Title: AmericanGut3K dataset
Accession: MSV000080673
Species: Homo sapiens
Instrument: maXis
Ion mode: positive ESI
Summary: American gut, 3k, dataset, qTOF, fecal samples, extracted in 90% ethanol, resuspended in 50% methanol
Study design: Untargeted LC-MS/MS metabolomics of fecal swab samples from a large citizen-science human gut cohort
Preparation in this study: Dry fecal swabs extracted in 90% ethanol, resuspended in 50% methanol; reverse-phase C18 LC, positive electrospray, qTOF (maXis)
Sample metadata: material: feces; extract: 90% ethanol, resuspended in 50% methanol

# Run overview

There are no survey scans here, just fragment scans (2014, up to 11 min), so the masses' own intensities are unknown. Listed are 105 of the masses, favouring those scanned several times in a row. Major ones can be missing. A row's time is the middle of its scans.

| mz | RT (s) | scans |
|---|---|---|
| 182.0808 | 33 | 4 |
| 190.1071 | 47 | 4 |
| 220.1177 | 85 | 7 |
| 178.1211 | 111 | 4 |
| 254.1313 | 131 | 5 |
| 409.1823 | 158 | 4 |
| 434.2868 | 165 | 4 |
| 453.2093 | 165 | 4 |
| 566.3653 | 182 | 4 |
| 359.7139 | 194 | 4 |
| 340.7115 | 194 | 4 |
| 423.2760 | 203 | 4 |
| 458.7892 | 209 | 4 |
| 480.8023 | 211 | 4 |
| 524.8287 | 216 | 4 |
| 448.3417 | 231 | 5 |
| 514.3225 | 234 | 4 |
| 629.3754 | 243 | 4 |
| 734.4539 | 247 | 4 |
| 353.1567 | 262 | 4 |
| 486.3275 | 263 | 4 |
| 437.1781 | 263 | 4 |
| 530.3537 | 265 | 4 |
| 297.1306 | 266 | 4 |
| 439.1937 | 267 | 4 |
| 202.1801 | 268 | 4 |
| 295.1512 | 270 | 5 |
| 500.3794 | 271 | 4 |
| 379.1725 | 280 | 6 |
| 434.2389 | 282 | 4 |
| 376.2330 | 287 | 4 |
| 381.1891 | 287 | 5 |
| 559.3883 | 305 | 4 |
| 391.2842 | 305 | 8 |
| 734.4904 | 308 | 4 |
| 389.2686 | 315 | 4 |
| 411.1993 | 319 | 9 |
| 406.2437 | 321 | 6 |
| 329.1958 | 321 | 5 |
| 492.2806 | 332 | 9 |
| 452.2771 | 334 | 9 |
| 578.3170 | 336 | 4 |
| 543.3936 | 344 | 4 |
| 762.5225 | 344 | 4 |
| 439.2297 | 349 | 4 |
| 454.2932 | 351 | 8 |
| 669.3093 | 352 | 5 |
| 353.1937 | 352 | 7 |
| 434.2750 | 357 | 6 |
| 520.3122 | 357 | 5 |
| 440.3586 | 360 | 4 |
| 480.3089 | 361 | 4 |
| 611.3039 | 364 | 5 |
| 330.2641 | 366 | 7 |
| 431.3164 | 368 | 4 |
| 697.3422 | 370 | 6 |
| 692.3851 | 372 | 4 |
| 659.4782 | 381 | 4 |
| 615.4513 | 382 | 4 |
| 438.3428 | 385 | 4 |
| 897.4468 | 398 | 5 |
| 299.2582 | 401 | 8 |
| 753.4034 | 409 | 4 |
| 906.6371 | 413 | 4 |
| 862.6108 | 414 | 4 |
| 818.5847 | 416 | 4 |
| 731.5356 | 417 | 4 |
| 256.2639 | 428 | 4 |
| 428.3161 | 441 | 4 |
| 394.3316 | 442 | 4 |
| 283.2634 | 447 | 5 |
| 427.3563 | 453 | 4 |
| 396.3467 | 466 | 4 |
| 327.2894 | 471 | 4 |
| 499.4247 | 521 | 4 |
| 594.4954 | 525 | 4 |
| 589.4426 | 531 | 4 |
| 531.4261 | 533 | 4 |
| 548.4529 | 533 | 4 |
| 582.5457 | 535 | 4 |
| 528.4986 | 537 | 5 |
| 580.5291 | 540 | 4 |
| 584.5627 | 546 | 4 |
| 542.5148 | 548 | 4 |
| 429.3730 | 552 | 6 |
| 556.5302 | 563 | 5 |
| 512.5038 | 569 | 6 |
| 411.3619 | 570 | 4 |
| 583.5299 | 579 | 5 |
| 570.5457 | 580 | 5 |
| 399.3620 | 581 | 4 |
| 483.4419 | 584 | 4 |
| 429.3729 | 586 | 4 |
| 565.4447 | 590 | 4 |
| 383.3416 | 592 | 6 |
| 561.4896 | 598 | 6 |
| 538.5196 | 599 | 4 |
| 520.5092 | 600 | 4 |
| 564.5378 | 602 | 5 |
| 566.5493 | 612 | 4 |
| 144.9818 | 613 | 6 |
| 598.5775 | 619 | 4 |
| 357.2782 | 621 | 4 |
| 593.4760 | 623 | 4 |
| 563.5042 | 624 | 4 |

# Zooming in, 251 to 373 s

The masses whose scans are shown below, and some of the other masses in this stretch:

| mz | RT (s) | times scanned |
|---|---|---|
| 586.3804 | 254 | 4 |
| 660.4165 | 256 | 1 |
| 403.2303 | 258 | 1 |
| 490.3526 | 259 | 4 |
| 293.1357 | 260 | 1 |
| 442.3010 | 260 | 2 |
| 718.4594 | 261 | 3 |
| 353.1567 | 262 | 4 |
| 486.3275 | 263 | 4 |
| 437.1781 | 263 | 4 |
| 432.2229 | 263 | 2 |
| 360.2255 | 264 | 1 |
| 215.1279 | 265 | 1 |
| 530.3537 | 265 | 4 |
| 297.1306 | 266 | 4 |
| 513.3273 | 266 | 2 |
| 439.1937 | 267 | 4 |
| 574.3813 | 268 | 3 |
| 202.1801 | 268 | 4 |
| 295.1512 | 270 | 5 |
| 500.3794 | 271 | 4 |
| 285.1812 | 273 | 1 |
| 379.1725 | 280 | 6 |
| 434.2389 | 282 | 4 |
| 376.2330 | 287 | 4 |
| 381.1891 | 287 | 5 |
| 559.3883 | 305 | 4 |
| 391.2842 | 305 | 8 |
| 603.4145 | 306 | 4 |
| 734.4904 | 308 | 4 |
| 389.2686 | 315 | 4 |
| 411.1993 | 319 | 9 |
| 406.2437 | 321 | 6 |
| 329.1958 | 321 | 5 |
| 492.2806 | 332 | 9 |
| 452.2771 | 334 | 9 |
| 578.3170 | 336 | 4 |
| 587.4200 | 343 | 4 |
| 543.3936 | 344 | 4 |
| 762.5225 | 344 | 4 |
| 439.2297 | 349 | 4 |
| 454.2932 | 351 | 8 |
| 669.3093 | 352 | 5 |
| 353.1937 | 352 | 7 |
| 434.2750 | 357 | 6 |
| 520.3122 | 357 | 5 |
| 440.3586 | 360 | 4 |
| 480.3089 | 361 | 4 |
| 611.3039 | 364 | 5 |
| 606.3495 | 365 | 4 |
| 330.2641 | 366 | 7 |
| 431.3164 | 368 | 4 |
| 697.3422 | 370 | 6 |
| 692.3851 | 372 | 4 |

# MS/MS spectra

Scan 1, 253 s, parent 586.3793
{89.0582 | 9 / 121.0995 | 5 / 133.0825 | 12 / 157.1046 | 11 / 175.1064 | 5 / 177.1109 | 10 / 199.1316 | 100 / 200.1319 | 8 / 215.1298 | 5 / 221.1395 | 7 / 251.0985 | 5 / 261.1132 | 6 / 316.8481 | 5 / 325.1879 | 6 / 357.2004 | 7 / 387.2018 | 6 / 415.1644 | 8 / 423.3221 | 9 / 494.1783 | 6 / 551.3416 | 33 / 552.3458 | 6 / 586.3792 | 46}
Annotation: Ion C27H56NO12+, likely [M+NH4]+ of C27H52O12; structure open. This scan alone may not settle the call.
Peaks:
- m/z 177.1109 C8H17O4+
- m/z 199.1316 C11H19O3+
- m/z 551.3416 C27H51O11+ loss of H2O + NH3
- m/z 586.3792 C27H56NO12+ precursor

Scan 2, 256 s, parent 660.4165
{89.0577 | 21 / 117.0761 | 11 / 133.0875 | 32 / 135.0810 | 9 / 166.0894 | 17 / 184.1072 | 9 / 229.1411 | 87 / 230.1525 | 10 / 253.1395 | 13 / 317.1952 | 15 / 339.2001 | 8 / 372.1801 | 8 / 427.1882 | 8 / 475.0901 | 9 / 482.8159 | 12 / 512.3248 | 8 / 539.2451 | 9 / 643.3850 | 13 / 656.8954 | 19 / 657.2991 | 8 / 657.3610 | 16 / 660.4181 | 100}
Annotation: Best ion formula, uncertain: C30H62NO14+. This scan alone may not settle the call. Some main peaks are unassigned, so the spectrum may be mixed.

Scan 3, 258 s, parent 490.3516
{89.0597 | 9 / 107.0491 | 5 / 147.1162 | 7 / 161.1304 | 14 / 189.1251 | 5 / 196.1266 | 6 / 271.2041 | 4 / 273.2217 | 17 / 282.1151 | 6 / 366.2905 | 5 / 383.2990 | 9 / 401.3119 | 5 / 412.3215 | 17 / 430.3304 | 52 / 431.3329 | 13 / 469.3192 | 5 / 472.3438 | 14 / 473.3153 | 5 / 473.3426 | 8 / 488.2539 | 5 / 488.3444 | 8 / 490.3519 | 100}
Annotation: Best ion formula, uncertain: C29H48NO5+. Class: Steroids and steroid derivatives.
Peaks:
- m/z 107.0491 C7H7O+
- m/z 147.1162 C11H15+
- m/z 271.2041 C19H27O+
- m/z 273.2217 C19H29O+
- m/z 412.3215 C27H42NO2+ loss of C2H6O3
- m/z 430.3304 C27H44NO3+ loss of C2H4O2
- m/z 490.3519 C29H48NO5+ precursor

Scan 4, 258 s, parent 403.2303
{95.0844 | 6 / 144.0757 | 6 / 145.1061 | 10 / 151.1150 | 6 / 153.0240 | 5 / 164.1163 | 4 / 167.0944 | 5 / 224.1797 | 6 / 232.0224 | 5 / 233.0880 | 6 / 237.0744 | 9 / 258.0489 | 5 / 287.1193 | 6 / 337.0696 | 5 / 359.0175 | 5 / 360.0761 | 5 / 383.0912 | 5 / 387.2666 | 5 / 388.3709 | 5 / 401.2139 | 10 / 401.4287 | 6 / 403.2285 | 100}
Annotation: Ion C24H35O3S+, likely [M+H]+ of C24H34O3S; structure open.

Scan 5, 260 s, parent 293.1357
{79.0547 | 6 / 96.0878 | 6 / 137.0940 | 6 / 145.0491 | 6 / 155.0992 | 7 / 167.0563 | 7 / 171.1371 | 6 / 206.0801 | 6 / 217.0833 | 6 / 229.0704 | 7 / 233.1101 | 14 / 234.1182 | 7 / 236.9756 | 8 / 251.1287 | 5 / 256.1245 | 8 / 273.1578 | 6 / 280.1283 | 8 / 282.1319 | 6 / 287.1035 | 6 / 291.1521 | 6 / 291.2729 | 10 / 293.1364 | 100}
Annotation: Best ion formula, uncertain: C14H22NaO5+.

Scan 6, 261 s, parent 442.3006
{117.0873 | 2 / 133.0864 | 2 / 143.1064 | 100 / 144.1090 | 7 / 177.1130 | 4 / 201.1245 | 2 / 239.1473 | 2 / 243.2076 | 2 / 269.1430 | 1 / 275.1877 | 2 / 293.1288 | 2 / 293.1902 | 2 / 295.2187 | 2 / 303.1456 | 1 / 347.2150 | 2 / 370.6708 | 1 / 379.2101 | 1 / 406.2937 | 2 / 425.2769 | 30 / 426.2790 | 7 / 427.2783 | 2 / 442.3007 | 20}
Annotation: Best ion formula, uncertain: C20H44NO9+. Another ion of the same compound would help confirm this.
Peaks:
- m/z 143.1064 C8H15O2+
- m/z 442.3007 C20H44NO9+ precursor

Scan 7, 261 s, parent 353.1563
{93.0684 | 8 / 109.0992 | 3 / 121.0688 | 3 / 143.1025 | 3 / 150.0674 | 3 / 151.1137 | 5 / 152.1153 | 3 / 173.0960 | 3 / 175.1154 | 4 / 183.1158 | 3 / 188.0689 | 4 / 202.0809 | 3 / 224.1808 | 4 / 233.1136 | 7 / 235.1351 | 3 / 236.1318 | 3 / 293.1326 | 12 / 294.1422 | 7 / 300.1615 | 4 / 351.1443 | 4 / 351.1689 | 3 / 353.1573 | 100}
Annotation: Best ion formula, uncertain: C16H26NaO7+.

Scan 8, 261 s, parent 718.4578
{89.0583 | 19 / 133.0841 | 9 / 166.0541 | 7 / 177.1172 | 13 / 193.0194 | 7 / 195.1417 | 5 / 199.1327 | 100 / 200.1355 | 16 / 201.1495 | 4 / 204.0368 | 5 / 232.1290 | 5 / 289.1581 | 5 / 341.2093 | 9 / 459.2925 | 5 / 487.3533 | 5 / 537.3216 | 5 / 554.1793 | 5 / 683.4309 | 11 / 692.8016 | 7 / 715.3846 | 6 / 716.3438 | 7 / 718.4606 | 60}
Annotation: Best ion formula, uncertain: C33H68NO15+. This scan alone may not settle the call.
Peaks:
- m/z 199.1327 C11H19O3+
- m/z 289.1581 C21H21O+
- m/z 341.2093 C22H29O3+
- m/z 718.4606 C33H68NO15+ precursor

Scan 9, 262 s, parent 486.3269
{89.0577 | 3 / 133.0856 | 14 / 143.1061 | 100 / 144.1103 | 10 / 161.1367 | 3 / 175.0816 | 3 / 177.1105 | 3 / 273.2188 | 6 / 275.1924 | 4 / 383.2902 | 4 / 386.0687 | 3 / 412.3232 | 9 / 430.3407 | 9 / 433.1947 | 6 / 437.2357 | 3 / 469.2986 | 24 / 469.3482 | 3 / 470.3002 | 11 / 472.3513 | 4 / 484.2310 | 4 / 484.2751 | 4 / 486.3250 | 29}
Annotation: Best ion formula, uncertain: C22H48NO10+. Another ion of the same compound would help confirm this.
Peaks:
- m/z 133.0856 C6H13O3+
- m/z 143.1061 C8H15O2+
- m/z 469.2986 C22H45O10+ loss of NH3
- m/z 486.3250 C22H48NO10+ precursor

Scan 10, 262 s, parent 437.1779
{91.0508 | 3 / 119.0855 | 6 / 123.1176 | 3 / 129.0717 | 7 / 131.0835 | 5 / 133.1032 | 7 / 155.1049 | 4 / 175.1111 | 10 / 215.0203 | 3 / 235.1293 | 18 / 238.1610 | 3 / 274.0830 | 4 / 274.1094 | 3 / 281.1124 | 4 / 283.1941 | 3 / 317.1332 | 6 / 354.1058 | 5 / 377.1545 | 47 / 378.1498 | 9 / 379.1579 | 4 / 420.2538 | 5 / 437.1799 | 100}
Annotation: Best ion formula, uncertain: C20H30NaO9+.

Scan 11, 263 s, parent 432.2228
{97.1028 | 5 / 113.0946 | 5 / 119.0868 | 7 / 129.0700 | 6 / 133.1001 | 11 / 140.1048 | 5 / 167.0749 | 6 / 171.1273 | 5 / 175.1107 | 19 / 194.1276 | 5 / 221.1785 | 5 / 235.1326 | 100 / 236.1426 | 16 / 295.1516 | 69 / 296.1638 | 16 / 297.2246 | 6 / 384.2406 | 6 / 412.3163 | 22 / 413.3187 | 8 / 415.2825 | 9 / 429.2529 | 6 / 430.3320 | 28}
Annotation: Best ion formula, uncertain: C20H34NO9+.
Peaks:
- m/z 129.0700 C10H9+
- m/z 133.1001 C10H13+
- m/z 175.1107 C12H15O+
- m/z 235.1326 C14H19O3+ loss of C6H15NO6
- m/z 236.1426 C17H18N+
- m/z 296.1638 C19H22NO2+

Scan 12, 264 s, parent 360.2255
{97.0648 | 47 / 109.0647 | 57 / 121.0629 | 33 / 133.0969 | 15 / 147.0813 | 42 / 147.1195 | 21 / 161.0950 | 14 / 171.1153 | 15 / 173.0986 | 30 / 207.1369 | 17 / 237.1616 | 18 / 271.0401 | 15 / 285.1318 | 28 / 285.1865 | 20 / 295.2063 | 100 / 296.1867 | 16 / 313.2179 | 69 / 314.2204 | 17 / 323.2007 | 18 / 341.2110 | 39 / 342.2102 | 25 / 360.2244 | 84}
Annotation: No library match. No confident formula. Small ions: 133.0969 C5H13N2O2+, 109.0647 C7H9O+, 97.0648 C6H9O+.

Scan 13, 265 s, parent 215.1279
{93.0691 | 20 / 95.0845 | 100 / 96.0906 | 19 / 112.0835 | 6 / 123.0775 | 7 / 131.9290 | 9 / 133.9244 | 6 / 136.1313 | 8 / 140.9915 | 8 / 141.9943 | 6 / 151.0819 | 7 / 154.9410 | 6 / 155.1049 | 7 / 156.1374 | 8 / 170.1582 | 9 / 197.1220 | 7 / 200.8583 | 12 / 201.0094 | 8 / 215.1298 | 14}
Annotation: Best ion formula, uncertain: C11H19O4+.
Peaks:
- m/z 93.0691 C7H9+ loss of C4H10O4
- m/z 95.0845 C7H11+ loss of C4H8O4
- m/z 215.1298 C11H19O4+ precursor
Ranked candidates for C11H18O4 [M+H]+:
- 3-[(1R,2S)-2-acetyloxycyclobutyl]propyl acetate, CC(=O)OCCCC1CCC1OC(C)=O 0.11
- [2-(1-acetyloxyethyl)cyclopentyl] acetate, CC(=O)OC(C)C1CCCC1OC(C)=O 0.05
- dimethyl 1-methylcyclohexane-1,4-dicarboxylate, COC(=O)C1CCC(C)(C(=O)OC)CC1 0.04
- other 0.80

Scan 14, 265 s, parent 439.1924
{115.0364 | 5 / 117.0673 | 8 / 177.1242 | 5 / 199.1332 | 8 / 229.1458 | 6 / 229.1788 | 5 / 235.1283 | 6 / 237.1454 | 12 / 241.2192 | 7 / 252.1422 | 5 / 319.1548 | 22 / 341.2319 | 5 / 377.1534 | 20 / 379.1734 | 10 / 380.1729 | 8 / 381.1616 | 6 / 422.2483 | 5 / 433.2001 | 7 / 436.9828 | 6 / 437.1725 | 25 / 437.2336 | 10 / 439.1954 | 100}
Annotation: Best ion formula, uncertain: C20H32NaO9+. This scan alone may not settle the call.

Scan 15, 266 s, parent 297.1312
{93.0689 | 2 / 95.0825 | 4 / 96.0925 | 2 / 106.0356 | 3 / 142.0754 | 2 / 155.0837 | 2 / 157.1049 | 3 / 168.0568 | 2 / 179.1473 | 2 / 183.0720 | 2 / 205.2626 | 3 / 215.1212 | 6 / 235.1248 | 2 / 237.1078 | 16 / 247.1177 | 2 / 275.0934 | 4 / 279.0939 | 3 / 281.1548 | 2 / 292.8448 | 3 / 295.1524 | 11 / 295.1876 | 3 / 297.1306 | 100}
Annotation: Best ion formula, uncertain: C13H22NaO6+.

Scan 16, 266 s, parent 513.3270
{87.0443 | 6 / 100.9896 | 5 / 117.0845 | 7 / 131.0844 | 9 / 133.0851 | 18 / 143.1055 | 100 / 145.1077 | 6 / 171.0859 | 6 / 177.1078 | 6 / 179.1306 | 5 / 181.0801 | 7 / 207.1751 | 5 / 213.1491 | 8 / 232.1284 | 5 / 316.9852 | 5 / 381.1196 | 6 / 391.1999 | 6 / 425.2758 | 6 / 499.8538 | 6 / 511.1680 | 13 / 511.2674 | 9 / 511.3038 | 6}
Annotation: Best ion formula, uncertain: C24H49O11+.
Peaks:
- m/z 87.0443 C4H7O2+
- m/z 131.0844 C10H11+
- m/z 133.0851 C6H13O3+
- m/z 143.1055 C8H15O2+
- m/z 213.1491 C12H21O3+
- m/z 425.2758 C20H41O9+ loss of C4H8O2

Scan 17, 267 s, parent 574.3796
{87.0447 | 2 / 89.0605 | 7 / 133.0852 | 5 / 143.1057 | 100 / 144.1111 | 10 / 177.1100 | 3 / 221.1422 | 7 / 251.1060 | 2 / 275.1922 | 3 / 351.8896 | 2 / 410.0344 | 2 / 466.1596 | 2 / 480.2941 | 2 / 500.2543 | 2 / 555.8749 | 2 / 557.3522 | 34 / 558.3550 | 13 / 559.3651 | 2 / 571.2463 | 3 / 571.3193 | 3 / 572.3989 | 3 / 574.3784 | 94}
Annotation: Ion C26H56NO12+, likely [M+NH4]+ of C26H52O12; structure open. This scan alone may not settle the call.
Peaks:
- m/z 89.0605 C4H9O2+
- m/z 133.0852 C6H13O3+
- m/z 143.1057 C8H15O2+
- m/z 557.3522 C26H53O12+ loss of NH3
- m/z 574.3784 C26H56NO12+ precursor
Ranked candidates for C26H52O12 [M+NH4]+:
- CCCCCC(=O)OCCOCCOCCOCCOCCOCCOCCOCCOCCOCCO 0.38
- CCC(C)(C)C(=O)OCCOCCOCCOCCOCCOCCOCCOCCOCCOCCO 0.07
- other 0.55

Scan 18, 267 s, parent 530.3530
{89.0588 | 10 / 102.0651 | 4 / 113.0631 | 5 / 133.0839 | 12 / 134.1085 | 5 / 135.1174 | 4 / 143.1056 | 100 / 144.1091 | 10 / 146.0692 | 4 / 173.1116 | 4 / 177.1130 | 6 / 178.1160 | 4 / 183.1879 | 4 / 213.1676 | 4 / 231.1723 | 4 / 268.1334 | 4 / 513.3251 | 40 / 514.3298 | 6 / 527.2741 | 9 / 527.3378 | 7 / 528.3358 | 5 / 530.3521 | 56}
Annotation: Ion C24H52NO11+, likely [M+NH4]+ of C24H48O11; structure open. Class: Fatty Acyls. This scan alone may not settle the call.
Peaks:
- m/z 89.0588 C4H9O2+
- m/z 143.1056 C8H15O2+
- m/z 268.1334 C17H18NO2+
- m/z 513.3251 C24H49O11+ loss of NH3
- m/z 530.3521 C24H52NO11+ precursor
Ranked candidates for C24H48O11 [M+NH4]+:
- CCCCCC(=O)OCCOCCOCCOCCOCCOCCOCCOCCOCCO 0.39
- CCC(C)CC(=O)OCCOCCOCCOCCOCCOCCOCCOCCOCCO (in silico) 0.06
- other 0.55

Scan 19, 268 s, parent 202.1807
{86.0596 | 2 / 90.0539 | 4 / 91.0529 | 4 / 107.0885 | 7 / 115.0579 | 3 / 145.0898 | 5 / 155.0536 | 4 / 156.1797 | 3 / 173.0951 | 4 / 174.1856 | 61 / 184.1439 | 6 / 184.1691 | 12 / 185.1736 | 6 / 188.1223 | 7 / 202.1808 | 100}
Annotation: [M+H]+ of C11H23NO2; best candidate, uncertain: CCCCCC(CC)NC(C)C(=O)O.
Peaks:
- m/z 90.0539 C3H8NO2+ loss of C8H16
- m/z 174.1856 C10H24NO+ loss of CO
- m/z 184.1691 C11H22NO+ loss of H2O
- m/z 202.1808 C11H24NO2+ precursor
Ranked candidates for C11H23NO2 [M+H]+:
- CCCCCC(CC)NC(C)C(=O)O 0.62
- other 0.38

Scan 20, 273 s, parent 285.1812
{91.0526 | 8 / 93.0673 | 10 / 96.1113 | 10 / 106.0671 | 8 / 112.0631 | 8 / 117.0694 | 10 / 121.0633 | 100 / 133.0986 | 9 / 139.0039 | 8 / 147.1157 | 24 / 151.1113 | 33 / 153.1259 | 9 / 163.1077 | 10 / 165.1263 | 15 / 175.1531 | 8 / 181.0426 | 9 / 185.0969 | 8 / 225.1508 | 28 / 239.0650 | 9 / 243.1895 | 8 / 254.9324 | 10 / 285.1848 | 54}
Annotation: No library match. No confident formula. Small ions: 163.1077 C6H15N2O3+, 117.0694 C9H9+.

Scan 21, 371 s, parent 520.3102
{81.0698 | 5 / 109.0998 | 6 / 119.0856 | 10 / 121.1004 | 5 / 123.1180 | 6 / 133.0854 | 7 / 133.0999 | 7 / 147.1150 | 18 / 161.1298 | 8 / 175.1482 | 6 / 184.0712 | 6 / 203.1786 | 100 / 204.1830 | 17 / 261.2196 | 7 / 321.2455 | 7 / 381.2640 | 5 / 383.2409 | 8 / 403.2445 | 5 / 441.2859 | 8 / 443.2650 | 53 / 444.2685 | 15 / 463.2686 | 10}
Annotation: Ion formula C25H46NO10+; adduct and structure open. This scan alone may not settle the call.
Peaks:
- m/z 81.0698 C6H9+
- m/z 119.0856 C9H11+
- m/z 121.1004 C9H13+
- m/z 133.0854 C6H13O3+
- m/z 175.1482 C13H19+
- m/z 203.1786 C15H23+
- m/z 261.2196 C18H29O+
- m/z 381.2640 C22H37O5+ loss of C3H9NO5
- m/z 383.2409 C21H35O6+ loss of C4H11NO4
- m/z 441.2859 C24H41O7+ loss of CH5NO3
- m/z 443.2650 C23H39O8+ loss of C2H7NO2

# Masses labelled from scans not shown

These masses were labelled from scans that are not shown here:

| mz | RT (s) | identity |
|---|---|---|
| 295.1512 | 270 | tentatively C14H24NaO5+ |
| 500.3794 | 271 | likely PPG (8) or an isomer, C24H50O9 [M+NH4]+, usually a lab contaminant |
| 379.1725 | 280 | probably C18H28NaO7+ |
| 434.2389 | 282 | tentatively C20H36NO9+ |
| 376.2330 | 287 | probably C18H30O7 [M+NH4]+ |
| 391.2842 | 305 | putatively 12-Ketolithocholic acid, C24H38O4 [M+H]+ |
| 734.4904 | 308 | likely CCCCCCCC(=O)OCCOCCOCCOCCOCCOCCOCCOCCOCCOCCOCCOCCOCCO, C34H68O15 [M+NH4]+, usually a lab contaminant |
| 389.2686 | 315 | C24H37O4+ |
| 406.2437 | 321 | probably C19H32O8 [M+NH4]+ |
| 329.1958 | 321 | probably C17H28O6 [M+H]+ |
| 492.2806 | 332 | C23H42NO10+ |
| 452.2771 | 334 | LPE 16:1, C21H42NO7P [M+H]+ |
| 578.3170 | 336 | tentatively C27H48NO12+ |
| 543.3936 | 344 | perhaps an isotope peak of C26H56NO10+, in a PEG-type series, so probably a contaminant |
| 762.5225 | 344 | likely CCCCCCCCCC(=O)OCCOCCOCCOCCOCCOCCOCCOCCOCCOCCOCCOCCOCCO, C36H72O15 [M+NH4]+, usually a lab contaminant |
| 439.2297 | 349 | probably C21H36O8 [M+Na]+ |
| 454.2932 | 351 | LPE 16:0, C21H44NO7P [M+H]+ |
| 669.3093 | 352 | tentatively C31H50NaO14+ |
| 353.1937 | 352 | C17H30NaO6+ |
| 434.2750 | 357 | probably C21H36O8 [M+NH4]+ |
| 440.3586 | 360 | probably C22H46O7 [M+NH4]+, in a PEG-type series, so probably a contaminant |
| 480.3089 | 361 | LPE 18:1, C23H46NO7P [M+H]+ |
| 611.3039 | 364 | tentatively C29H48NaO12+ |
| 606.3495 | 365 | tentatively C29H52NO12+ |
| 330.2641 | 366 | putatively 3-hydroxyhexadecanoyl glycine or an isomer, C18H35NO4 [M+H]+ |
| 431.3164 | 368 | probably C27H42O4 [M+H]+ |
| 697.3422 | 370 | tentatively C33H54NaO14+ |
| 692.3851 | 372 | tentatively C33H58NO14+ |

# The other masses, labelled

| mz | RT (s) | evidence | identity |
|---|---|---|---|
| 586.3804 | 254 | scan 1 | probably C27H52O12 [M+NH4]+, in a PEG-type series, so probably a contaminant |
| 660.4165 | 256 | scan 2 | tentatively C30H62NO14+ (the spectrum may be mixed) |
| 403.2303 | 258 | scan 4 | probably C24H34O3S [M+H]+ |
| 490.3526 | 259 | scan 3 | tentatively C29H48NO5+ |
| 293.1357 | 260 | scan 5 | tentatively C14H22NaO5+ |
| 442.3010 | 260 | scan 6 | tentatively C20H44NO9+, in a PEG-type series, so probably a contaminant |
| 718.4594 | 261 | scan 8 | tentatively C33H68NO15+, in a PEG-type series, so probably a contaminant |
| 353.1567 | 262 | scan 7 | tentatively C16H26NaO7+ |
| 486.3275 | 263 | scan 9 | tentatively C22H48NO10+, in a PEG-type series, so probably a contaminant |
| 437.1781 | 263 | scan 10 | tentatively C20H30NaO9+ |
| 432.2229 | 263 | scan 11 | tentatively C20H34NO9+ |
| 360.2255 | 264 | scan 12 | unlabelled |
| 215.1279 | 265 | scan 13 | tentatively C11H19O4+ |
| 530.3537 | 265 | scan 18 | probably C24H48O11 [M+NH4]+, in a PEG-type series, so probably a contaminant |
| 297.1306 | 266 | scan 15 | tentatively C13H22NaO6+ |
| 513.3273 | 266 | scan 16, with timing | probably [M+H]+ of the molecule that gives 530.3537 (C24H48O11), in a PEG-type series, so probably a contaminant |
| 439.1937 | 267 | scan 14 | tentatively C20H32NaO9+ |
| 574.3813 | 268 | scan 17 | probably C26H52O12 [M+NH4]+, in a PEG-type series, so probably a contaminant |
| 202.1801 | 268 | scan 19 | tentatively CCCCCC(CC)NC(C)C(=O)O, C11H23NO2 [M+H]+ |
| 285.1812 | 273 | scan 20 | unlabelled |
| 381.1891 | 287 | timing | probably [M+Na]+ of the molecule that gives 376.2330 (C18H30O7) |
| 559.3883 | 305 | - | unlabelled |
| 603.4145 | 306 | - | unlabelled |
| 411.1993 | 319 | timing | probably [M+Na]+ of the molecule that gives 406.2437 (C19H32O8) |
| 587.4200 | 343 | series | likely an ethoxylated polymer, in a series with steps of C2H4O |
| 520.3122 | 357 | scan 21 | probably C25H46NO10+ |

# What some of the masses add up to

- At 265 s, 2 masses probably come from one molecule, C24H48O11, in a PEG-type series, so probably a contaminant: 530.3537 [M+NH4]+ and 513.3273 [M+H]+.
- At 287 s, 2 masses probably come from one molecule, C18H30O7: 376.2330 [M+NH4]+ and 381.1891 [M+Na]+.
- At 321 s, 2 masses probably come from one molecule, C19H32O8: 406.2437 [M+NH4]+ and 411.1993 [M+Na]+.